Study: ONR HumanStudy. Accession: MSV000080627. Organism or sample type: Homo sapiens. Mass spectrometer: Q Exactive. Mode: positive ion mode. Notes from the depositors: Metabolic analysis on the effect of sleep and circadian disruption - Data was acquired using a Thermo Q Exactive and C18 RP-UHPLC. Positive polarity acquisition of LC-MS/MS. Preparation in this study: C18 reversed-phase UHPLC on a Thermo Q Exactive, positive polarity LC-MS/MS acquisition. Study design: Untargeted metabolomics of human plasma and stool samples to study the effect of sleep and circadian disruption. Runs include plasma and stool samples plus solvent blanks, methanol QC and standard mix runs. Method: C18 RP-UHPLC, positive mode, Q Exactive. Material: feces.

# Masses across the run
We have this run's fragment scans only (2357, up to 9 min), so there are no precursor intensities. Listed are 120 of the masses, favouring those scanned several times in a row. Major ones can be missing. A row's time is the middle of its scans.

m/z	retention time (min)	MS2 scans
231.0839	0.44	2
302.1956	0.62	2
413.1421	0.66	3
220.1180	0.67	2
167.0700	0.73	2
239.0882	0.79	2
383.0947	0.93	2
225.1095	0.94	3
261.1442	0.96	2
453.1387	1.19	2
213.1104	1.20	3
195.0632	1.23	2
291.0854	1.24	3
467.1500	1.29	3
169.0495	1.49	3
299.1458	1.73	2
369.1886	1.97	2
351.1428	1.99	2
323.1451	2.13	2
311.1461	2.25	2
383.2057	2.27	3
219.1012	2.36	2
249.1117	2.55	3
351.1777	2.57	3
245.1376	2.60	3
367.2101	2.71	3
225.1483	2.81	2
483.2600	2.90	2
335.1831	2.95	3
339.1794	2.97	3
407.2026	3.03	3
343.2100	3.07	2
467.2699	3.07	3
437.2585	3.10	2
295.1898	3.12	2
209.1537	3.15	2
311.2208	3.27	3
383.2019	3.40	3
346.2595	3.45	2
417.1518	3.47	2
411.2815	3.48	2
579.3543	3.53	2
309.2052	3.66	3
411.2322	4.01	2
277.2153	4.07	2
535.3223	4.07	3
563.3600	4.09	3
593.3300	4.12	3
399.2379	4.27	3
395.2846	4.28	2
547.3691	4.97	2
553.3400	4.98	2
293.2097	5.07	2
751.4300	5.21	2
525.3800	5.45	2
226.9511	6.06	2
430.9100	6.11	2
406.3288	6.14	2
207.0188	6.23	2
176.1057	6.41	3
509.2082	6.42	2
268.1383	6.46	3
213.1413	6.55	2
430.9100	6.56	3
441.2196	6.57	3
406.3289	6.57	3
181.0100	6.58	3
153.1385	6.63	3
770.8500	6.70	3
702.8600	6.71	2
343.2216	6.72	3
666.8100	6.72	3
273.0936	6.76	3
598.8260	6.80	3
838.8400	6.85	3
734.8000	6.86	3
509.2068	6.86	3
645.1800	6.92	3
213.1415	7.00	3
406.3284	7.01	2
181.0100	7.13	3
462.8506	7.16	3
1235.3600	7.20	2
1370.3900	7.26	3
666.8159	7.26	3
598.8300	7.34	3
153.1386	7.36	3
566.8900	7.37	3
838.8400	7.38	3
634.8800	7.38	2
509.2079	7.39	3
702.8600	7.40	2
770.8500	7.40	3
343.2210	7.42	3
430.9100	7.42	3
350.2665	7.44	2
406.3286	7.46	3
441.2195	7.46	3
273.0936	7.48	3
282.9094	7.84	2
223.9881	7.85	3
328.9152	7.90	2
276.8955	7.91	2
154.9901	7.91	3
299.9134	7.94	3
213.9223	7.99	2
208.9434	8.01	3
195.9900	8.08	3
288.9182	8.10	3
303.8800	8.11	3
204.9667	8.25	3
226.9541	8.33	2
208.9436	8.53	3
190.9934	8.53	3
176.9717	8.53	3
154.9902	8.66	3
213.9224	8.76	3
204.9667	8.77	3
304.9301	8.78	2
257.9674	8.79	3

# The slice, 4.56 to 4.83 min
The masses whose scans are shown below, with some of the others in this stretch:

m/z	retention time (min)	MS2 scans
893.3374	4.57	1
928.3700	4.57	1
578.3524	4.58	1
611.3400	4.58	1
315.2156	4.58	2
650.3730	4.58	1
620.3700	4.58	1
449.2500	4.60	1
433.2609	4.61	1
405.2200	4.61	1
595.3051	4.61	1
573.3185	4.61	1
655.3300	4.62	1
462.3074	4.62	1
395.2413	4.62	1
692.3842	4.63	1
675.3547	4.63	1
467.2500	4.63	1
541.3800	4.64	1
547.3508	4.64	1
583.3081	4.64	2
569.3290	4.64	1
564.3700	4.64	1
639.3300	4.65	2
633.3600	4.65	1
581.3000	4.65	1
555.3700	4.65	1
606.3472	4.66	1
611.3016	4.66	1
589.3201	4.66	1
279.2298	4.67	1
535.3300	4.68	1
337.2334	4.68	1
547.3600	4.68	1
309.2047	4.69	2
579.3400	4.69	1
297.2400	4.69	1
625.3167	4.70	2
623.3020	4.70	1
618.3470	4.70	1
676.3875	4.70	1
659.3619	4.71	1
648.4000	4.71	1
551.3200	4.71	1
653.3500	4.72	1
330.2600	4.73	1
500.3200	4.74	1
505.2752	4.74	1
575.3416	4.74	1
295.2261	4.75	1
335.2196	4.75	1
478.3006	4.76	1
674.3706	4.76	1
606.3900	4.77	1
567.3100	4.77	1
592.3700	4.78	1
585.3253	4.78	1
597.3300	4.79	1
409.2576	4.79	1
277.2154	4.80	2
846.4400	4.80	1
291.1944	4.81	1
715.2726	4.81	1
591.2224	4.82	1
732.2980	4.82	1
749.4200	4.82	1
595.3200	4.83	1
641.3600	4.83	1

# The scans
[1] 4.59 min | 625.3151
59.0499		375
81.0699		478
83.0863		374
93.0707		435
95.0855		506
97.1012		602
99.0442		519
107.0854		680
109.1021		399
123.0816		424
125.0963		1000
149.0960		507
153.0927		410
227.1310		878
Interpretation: Tentative composition C30H50NaO12+.
Peak formulas, by exact mass: 109.1021: C8H13+ | 107.0854: C8H11+ | 99.0442: C5H7O2+ | 97.1012: C7H13+ | 95.0855: C7H11+ | 93.0707: C7H9+ | 83.0863: C6H11+ | 81.0699: C6H9+ | 59.0499: C3H7O+

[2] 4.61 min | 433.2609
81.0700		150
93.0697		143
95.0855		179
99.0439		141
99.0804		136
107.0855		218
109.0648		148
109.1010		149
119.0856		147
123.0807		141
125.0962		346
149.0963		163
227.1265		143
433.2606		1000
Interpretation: Small ions: 119.0856 C9H11+, 109.1010 C8H13+, 107.0855 C8H11+, 95.0855 C7H11+, 93.0697 C7H9+, 81.0700 C6H9+. Ranked ion formulas (unconfirmed): C22H41O6S+, score 0.16; C25H37O6+, score 0.09.

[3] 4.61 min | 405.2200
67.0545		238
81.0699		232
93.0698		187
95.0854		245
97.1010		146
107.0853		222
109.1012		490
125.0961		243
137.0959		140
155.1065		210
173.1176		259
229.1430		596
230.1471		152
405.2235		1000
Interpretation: Small ions: 109.1012 C8H13+, 107.0853 C8H11+, 97.1010 C7H13+, 95.0854 C7H11+, 93.0698 C7H9+, 81.0699 C6H9+, 67.0545 C5H7+.

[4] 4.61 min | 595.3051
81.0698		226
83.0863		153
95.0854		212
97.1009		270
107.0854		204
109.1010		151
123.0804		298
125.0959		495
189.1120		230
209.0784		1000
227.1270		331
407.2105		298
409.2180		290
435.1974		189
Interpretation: Tentative composition C29H48NaO11+. This ion alone may not settle the call.
Peak formulas, by exact mass: 435.1974: C21H32NaO8+ loss of C8H16O3 | 409.2180: C20H34NaO7+ loss of C9H14O4 | 209.0784: C9H14NaO4+ | 189.1120: C9H17O4+ | 109.1010: C8H13+ | 107.0854: C8H11+ | 97.1009: C7H13+ | 95.0854: C7H11+ | 83.0863: C6H11+ | 81.0698: C6H9+

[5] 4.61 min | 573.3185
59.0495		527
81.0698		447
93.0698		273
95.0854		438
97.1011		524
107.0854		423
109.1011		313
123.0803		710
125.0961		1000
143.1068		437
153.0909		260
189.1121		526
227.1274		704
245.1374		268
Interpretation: Small ions: 109.1011 C8H13+, 107.0854 C8H11+, 97.1011 C7H13+, 95.0854 C7H11+, 93.0698 C7H9+, 81.0698 C6H9+, 59.0495 C3H7O+. Ranked ion formulas (unconfirmed): C36H45O6+, score 0.15.

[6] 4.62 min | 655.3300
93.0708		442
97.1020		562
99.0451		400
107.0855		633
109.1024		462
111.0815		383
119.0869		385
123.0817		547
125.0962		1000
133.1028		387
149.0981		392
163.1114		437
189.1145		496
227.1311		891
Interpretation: Tentative composition C31H52NaO13+.
Peak formulas, by exact mass: 163.1114: C11H15O+ | 119.0869: C9H11+ | 111.0815: C7H11O+ | 109.1024: C8H13+ | 107.0855: C8H11+ | 99.0451: C5H7O2+ | 97.1020: C7H13+ | 93.0708: C7H9+

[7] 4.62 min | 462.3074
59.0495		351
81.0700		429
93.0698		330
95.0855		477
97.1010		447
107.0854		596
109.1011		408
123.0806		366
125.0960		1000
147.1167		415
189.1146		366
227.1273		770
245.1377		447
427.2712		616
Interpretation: Tentative composition C23H44NO8+.
Peak formulas, by exact mass: 427.2712: C23H39O7+ loss of H2O + NH3 | 245.1377: C12H21O5+ | 227.1273: C12H19O4+ | 147.1167: C11H15+ | 109.1011: C8H13+ | 107.0854: C8H11+ | 97.1010: C7H13+ | 95.0855: C7H11+ | 93.0698: C7H9+ | 81.0700: C6H9+ | 59.0495: C3H7O+

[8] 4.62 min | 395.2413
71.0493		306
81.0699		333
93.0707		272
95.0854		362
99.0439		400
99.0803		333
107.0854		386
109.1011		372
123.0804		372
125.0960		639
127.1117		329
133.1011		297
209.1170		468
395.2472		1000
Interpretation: Small ions: 133.1011 C10H13+, 109.1011 C8H13+, 107.0854 C8H11+, 95.0854 C7H11+, 93.0707 C7H9+, 81.0699 C6H9+. Ranked ion formulas (unconfirmed): C22H35O6+, score 0.34. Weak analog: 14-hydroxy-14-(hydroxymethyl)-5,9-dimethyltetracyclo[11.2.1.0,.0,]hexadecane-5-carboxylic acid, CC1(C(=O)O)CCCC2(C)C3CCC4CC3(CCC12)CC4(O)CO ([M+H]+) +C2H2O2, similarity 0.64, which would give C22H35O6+.

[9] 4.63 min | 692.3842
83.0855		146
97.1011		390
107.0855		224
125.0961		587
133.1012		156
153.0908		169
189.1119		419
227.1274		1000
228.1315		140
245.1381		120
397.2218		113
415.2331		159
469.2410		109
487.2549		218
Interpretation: Likely formula C33H54O14 ([M+NH4]+, ion C33H58NO14+). This scan alone may not settle the call.
Peak formulas, by exact mass: 487.2549: C24H39O10+ | 469.2410: C24H37O9+ | 415.2331: C21H35O8+ | 397.2218: C21H33O7+ | 245.1381: C12H21O5+ | 227.1274: C12H19O4+ | 189.1119: C9H17O4+ | 153.0908: C9H13O2+ | 133.1012: C10H13+ | 107.0855: C8H11+ | 97.1011: C7H13+ | 83.0855: C6H11+

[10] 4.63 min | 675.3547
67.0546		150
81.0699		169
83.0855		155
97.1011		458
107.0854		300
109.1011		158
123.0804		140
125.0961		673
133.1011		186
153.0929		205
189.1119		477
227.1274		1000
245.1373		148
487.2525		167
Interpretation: Comes out with scan 9, and the two masses fit one molecule, C33H54O14, as [M+NH4]+ there and [M+H]+ here. From this scan alone: Small ions: 133.1011 C10H13+, 109.1011 C8H13+, 107.0854 C8H11+, 97.1011 C7H13+, 83.0855 C6H11+, 81.0699 C6H9+, 67.0546 C5H7+.

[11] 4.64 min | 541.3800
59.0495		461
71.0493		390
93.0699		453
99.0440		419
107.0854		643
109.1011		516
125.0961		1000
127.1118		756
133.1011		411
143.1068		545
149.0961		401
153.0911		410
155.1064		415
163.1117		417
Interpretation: Small ions: 133.1011 C10H13+, 109.1011 C8H13+, 107.0854 C8H11+, 93.0699 C7H9+, 59.0495 C3H7O+.

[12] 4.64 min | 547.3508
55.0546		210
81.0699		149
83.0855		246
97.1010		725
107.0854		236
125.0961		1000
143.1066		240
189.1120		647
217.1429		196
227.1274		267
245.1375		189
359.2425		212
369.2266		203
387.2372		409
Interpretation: Likely formula C28H50O10 ([M+H]+, ion C28H51O10+).
Peak formulas, by exact mass: 387.2372: C20H35O7+ loss of C8H16O3 | 369.2266: C20H33O6+ loss of C8H18O4 | 359.2425: C19H35O6+ loss of C9H16O4 | 245.1375: C12H21O5+ | 227.1274: C12H19O4+ | 217.1429: C11H21O4+ | 189.1120: C9H17O4+ | 143.1066: C8H15O2+ | 107.0854: C8H11+ | 97.1010: C7H13+ | 83.0855: C6H11+ | 81.0699: C6H9+ | 55.0546: C4H7+

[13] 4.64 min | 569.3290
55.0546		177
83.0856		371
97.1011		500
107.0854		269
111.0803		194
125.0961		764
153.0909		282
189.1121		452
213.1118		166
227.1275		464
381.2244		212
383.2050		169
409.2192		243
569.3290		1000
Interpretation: Elutes with scan 12, and together they fit one molecule, C28H50O10, as [M+H]+ there and [M+Na]+ here. The ion is then C28H50NaO10+.
Peak formulas, by exact mass: 569.3290: C28H50NaO10+ precursor | 409.2192: C20H34NaO7+ loss of C8H16O3 | 227.1275: C12H19O4+ | 213.1118: C11H17O4+ | 189.1121: C9H17O4+ | 153.0909: C9H13O2+ | 111.0803: C7H11O+ | 107.0854: C8H11+ | 97.1011: C7H13+ | 83.0856: C6H11+ | 55.0546: C4H7+

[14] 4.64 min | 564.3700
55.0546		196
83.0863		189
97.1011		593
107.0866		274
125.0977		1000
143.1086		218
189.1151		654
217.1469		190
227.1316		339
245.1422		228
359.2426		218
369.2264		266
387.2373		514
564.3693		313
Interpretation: Ion formula C28H54NO10+; adduct and structure open.
Peak formulas, by exact mass: 564.3693: C28H54NO10+ precursor | 387.2373: C20H35O7+ loss of C8H19NO3 | 359.2426: C19H35O6+ | 107.0866: C8H11+ | 97.1011: C7H13+ | 83.0863: C6H11+ | 55.0546: C4H7+

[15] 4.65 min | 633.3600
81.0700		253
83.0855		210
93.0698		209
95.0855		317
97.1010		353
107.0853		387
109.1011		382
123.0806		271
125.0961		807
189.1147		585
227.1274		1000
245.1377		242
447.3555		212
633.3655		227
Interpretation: Small ions: 109.1011 C8H13+, 107.0853 C8H11+, 97.1010 C7H13+, 95.0855 C7H11+, 93.0698 C7H9+, 83.0855 C6H11+, 81.0700 C6H9+.

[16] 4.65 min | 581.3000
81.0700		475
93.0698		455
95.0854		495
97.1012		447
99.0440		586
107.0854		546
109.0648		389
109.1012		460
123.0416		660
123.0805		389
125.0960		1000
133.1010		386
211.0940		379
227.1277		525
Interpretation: Small ions: 133.1010 C10H13+, 109.1012 C8H13+, 107.0854 C8H11+, 97.1012 C7H13+, 95.0854 C7H11+, 93.0698 C7H9+, 81.0700 C6H9+.

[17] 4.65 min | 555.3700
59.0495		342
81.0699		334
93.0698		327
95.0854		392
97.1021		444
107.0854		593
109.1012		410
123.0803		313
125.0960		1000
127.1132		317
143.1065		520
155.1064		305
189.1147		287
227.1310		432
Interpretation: Small ions: 109.1012 C8H13+, 107.0854 C8H11+, 97.1021 C7H13+, 95.0854 C7H11+, 93.0698 C7H9+, 81.0699 C6H9+, 59.0495 C3H7O+.

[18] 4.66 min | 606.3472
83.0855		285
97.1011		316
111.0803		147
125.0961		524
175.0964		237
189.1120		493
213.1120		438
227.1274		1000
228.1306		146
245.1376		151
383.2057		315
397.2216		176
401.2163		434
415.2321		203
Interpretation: Tentative composition C29H52NO12+.
Peak formulas, by exact mass: 415.2321: C21H35O8+ loss of C8H17NO4 | 401.2163: C20H33O8+ | 397.2216: C21H33O7+ | 383.2057: C20H31O7+ | 245.1376: C12H21O5+ | 227.1274: C12H19O4+ | 213.1120: C11H17O4+ | 189.1120: C9H17O4+ | 175.0964: C8H15O4+ | 111.0803: C7H11O+ | 97.1011: C7H13+ | 83.0855: C6H11+

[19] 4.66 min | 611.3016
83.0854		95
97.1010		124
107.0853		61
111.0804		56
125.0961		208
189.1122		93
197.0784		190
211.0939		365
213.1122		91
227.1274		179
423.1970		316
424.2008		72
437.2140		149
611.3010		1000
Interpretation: Tentative composition C29H48NaO12+.
Peak formulas, by exact mass: 611.3010: C29H48NaO12+ precursor | 423.1970: C20H32NaO8+ loss of C9H16O4 | 227.1274: C12H19O4+ | 213.1122: C11H17O4+ | 211.0939: C9H16NaO4+ | 197.0784: C8H14NaO4+ | 189.1122: C9H17O4+ | 111.0804: C7H11O+ | 107.0853: C8H11+ | 97.1010: C7H13+ | 83.0854: C6H11+

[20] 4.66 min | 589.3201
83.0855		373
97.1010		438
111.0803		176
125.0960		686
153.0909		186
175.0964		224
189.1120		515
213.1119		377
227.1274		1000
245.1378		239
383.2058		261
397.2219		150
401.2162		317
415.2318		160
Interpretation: Tentative composition C29H49O12+.
Peak formulas, by exact mass: 415.2318: C21H35O8+ loss of C8H14O4 | 401.2162: C20H33O8+ loss of C9H16O4 | 397.2219: C21H33O7+ loss of C8H16O5 | 383.2058: C20H31O7+ | 245.1378: C12H21O5+ | 227.1274: C12H19O4+ | 213.1119: C11H17O4+ | 189.1120: C9H17O4+ | 175.0964: C8H15O4+ | 153.0909: C9H13O2+ | 111.0803: C7H11O+ | 97.1010: C7H13+ | 83.0855: C6H11+

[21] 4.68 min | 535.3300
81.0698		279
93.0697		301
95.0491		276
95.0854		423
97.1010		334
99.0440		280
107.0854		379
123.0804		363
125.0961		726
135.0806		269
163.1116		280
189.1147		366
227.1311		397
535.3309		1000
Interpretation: Small ions: 107.0854 C8H11+, 97.1010 C7H13+, 95.0854 C7H11+, 93.0697 C7H9+, 81.0698 C6H9+.

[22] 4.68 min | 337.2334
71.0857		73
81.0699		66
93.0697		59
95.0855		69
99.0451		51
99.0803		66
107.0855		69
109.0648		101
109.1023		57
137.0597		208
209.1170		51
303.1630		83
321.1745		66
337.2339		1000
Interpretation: Tentative composition C18H34NaO4+. This scan alone may not settle the call.
Peak formulas, by exact mass: 337.2339: C18H34NaO4+ precursor | 137.0597: C8H9O2+ | 109.1023: C8H13+ | 109.0648: C7H9O+ | 107.0855: C8H11+ | 99.0803: C6H11O+ | 99.0451: C5H7O2+ | 95.0855: C7H11+ | 93.0697: C7H9+ | 81.0699: C6H9+ | 71.0857: C5H11+
Structure candidates for C18H34O4 [M+Na]+, most likely first: 0.18 18-hydroxy-(9,10)-epoxy-octadecanoate, O=C(O)CCCCCCCC1OC1CCCCCCCCO | 0.82 not listed

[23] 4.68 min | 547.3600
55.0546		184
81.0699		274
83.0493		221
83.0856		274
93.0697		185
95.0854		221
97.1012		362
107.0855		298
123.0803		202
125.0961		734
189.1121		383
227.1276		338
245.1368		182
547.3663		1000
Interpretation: Small ions: 107.0855 C8H11+, 97.1012 C7H13+, 95.0854 C7H11+, 93.0697 C7H9+, 83.0856 C6H11+, 81.0699 C6H9+, 55.0546 C4H7+. Ranked ion formulas (unconfirmed): C32H51O7+, score 0.22.

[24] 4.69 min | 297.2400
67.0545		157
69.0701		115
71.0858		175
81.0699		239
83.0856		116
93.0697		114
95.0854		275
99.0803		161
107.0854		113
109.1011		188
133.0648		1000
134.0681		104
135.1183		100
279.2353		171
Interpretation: Ion formula C18H33O3+; adduct and structure open.
Peak formulas, by exact mass: 133.0648: C9H9O+ | 109.1011: C8H13+ loss of C10H20O3 | 107.0854: C8H11+ loss of C10H22O3 | 99.0803: C6H11O+ loss of C12H22O2 | 95.0854: C7H11+ | 93.0697: C7H9+ | 83.0856: C6H11+ | 81.0699: C6H9+ | 71.0858: C5H11+ | 69.0701: C5H9+ | 67.0545: C5H7+

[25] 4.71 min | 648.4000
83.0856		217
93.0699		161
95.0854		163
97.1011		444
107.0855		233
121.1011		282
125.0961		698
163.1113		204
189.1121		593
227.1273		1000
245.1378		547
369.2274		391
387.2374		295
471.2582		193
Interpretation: Likely formula C32H54O12 ([M+NH4]+, ion C32H58NO12+).
Peak formulas, by exact mass: 471.2582: C24H39O9+ loss of C8H19NO3 | 387.2374: C20H35O7+ | 369.2274: C20H33O6+ | 245.1378: C12H21O5+ | 227.1273: C12H19O4+ | 189.1121: C9H17O4+ | 163.1113: C11H15O+ | 107.0855: C8H11+ | 97.1011: C7H13+ | 95.0854: C7H11+ | 93.0699: C7H9+ | 83.0856: C6H11+

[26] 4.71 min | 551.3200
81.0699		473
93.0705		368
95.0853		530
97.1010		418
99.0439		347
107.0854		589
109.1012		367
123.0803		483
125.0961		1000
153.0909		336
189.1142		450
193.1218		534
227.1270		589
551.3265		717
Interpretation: Small ions: 109.1012 C8H13+, 107.0854 C8H11+, 97.1010 C7H13+, 95.0853 C7H11+, 93.0705 C7H9+, 81.0699 C6H9+.

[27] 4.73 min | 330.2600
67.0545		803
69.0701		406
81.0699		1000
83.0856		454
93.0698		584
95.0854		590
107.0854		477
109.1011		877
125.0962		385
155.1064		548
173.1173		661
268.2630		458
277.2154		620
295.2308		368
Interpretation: Ion formula C18H36NO4+; adduct and structure open.
Peak formulas, by exact mass: 277.2154: C18H29O2+ loss of 2 H2O + NH3 | 268.2630: C17H34NO+ loss of CH2O3 | 173.1173: C9H17O3+ loss of C9H19NO | 155.1064: C9H15O2+ loss of C9H21NO2 | 109.1011: C8H13+ | 107.0854: C8H11+ | 95.0854: C7H11+ | 93.0698: C7H9+ | 83.0856: C6H11+ | 81.0699: C6H9+ | 69.0701: C5H9+ | 67.0545: C5H7+

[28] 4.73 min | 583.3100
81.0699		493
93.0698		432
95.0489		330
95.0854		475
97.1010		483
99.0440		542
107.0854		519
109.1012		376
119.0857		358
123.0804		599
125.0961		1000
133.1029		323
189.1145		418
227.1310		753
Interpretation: Small ions: 119.0857 C9H11+, 109.1012 C8H13+, 107.0854 C8H11+, 97.1010 C7H13+, 95.0854 C7H11+, 93.0698 C7H9+, 81.0699 C6H9+.

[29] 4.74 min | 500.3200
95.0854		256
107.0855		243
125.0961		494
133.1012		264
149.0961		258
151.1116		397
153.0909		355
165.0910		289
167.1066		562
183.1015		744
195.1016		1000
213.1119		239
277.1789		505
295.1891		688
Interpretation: Likely formula C26H42O8 ([M+NH4]+, ion C26H46NO8+).
Peak formulas, by exact mass: 295.1891: C17H27O4+ | 277.1789: C17H25O3+ | 213.1119: C11H17O4+ | 195.1016: C11H15O3+ | 183.1015: C10H15O3+ | 167.1066: C10H15O2+ | 165.0910: C10H13O2+ | 153.0909: C9H13O2+ | 151.1116: C10H15O+ | 133.1012: C10H13+ | 107.0855: C8H11+ | 95.0854: C7H11+

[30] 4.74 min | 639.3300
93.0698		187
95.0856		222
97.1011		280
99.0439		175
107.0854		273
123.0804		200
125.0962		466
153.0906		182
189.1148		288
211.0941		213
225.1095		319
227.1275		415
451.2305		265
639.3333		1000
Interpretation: Tentative composition C31H52NaO12+.
Peak formulas, by exact mass: 639.3333: C31H52NaO12+ precursor | 227.1275: C12H19O4+ | 225.1095: C10H18NaO4+ | 211.0941: C9H16NaO4+ | 153.0906: C9H13O2+ | 107.0854: C8H11+ | 99.0439: C5H7O2+ | 97.1011: C7H13+ | 95.0856: C7H11+ | 93.0698: C7H9+

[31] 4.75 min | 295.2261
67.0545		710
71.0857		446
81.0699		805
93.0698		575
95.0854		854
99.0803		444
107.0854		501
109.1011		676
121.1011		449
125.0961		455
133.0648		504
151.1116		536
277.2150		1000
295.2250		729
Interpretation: Ion formula C18H31O3+; adduct and structure open.
Peak formulas, by exact mass: 295.2250: C18H31O3+ precursor | 277.2150: C18H29O2+ loss of H2O | 151.1116: C10H15O+ loss of C8H16O2 | 133.0648: C9H9O+ | 109.1011: C8H13+ loss of C10H18O3 | 107.0854: C8H11+ loss of C10H20O3 | 99.0803: C6H11O+ loss of C12H20O2 | 95.0854: C7H11+ | 93.0698: C7H9+ | 81.0699: C6H9+ | 71.0857: C5H11+ | 67.0545: C5H7+

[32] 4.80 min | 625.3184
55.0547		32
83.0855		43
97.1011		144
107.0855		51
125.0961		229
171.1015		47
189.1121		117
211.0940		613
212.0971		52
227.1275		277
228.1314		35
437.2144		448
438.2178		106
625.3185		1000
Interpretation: Tentative composition C30H50NaO12+.
Peak formulas, by exact mass: 625.3185: C30H50NaO12+ precursor | 227.1275: C12H19O4+ | 211.0940: C9H16NaO4+ | 189.1121: C9H17O4+ | 171.1015: C9H15O3+ | 107.0855: C8H11+ | 97.1011: C7H13+ | 83.0855: C6H11+ | 55.0547: C4H7+

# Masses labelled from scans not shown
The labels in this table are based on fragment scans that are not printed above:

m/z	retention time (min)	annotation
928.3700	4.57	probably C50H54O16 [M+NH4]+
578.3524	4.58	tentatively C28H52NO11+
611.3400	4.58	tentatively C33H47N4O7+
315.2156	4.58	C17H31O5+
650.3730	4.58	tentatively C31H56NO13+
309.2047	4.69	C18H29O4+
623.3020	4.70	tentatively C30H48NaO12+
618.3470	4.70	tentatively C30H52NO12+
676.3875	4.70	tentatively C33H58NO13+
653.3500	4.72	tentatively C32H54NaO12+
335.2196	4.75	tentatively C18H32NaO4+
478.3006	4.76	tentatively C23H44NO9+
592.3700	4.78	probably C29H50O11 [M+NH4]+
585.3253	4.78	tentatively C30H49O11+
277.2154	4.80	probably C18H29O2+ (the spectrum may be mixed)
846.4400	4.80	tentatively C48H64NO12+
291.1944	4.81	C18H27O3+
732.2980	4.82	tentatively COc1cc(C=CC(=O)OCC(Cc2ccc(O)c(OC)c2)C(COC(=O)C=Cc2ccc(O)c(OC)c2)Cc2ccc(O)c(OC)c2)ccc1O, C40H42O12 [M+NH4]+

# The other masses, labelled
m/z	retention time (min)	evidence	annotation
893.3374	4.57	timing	probably [M+H-H2O]+ of the molecule that gives 928.3700 (C50H54O16)
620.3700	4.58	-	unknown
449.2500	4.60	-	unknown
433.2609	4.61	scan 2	unknown
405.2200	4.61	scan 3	unknown
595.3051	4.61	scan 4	tentatively C29H48NaO11+
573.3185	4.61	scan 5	unknown
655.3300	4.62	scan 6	tentatively C31H52NaO13+
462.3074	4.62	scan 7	tentatively C23H44NO8+
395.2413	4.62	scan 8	unknown
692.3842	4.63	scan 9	probably C33H54O14 [M+NH4]+
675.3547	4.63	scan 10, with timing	probably [M+H]+ of the molecule that gives 692.3842 (C33H54O14)
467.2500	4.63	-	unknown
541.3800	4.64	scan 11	unknown
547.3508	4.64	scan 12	probably C28H50O10 [M+H]+
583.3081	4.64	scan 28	unknown
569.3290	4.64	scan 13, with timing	probably [M+Na]+ of the molecule that gives 547.3508 (C28H50O10)
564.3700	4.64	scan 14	C28H54NO10+
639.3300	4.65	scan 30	tentatively C31H52NaO12+
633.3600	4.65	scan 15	unknown
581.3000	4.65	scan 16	unknown
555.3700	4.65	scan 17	unknown
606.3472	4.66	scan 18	tentatively C29H52NO12+
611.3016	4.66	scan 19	tentatively C29H48NaO12+
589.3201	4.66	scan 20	tentatively C29H49O12+
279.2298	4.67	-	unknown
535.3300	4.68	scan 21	unknown
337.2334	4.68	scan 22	tentatively C18H34NaO4+
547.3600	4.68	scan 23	unknown
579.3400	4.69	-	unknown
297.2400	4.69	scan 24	C18H33O3+
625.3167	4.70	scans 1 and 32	tentatively C30H50NaO12+
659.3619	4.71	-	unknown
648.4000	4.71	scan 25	probably C32H54O12 [M+NH4]+
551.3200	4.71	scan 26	unknown
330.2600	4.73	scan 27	C18H36NO4+
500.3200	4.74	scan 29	probably C26H42O8 [M+NH4]+
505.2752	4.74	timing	probably [M+Na]+ of the molecule that gives 500.3200 (C26H42O8)
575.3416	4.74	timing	probably [M+H]+ of the molecule that gives 592.3700 (C29H50O11)
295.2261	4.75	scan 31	C18H31O3+
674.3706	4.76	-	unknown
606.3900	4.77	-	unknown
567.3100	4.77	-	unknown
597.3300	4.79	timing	probably [M+Na]+ of the molecule that gives 592.3700 (C29H50O11)
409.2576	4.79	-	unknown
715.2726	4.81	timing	probably [M+H]+ of the molecule that gives 732.2980 (C40H42O12)
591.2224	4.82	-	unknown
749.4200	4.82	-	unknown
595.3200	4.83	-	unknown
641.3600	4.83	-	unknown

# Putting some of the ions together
- At 4.57 min, 2 masses probably come from one molecule, C50H54O16: 928.3700 [M+NH4]+ and 893.3374 [M+H-H2O]+.
- At 4.63 min, 2 masses probably come from one molecule, C33H54O14: 692.3842 [M+NH4]+ and 675.3547 [M+H]+.
- At 4.64 min, 2 masses probably come from one molecule, C28H50O10: 547.3508 [M+H]+ and 569.3290 [M+Na]+.
- At 4.74 min, 2 masses probably come from one molecule, C26H42O8: 500.3200 [M+NH4]+ and 505.2752 [M+Na]+.
- At 4.78 min, 3 masses probably come from one molecule, C29H50O11: 592.3700 [M+NH4]+, 575.3416 [M+H]+ and 597.3300 [M+Na]+.
- At 4.82 min, 2 masses probably come from one molecule, tentatively COc1cc(C=CC(=O)OCC(Cc2ccc(O)c(OC)c2)C(COC(=O)C=Cc2ccc(O)c(OC)c2)Cc2ccc(O)c(OC)c2)ccc1O (C40H42O12): 732.2980 [M+NH4]+ and 715.2726 [M+H]+.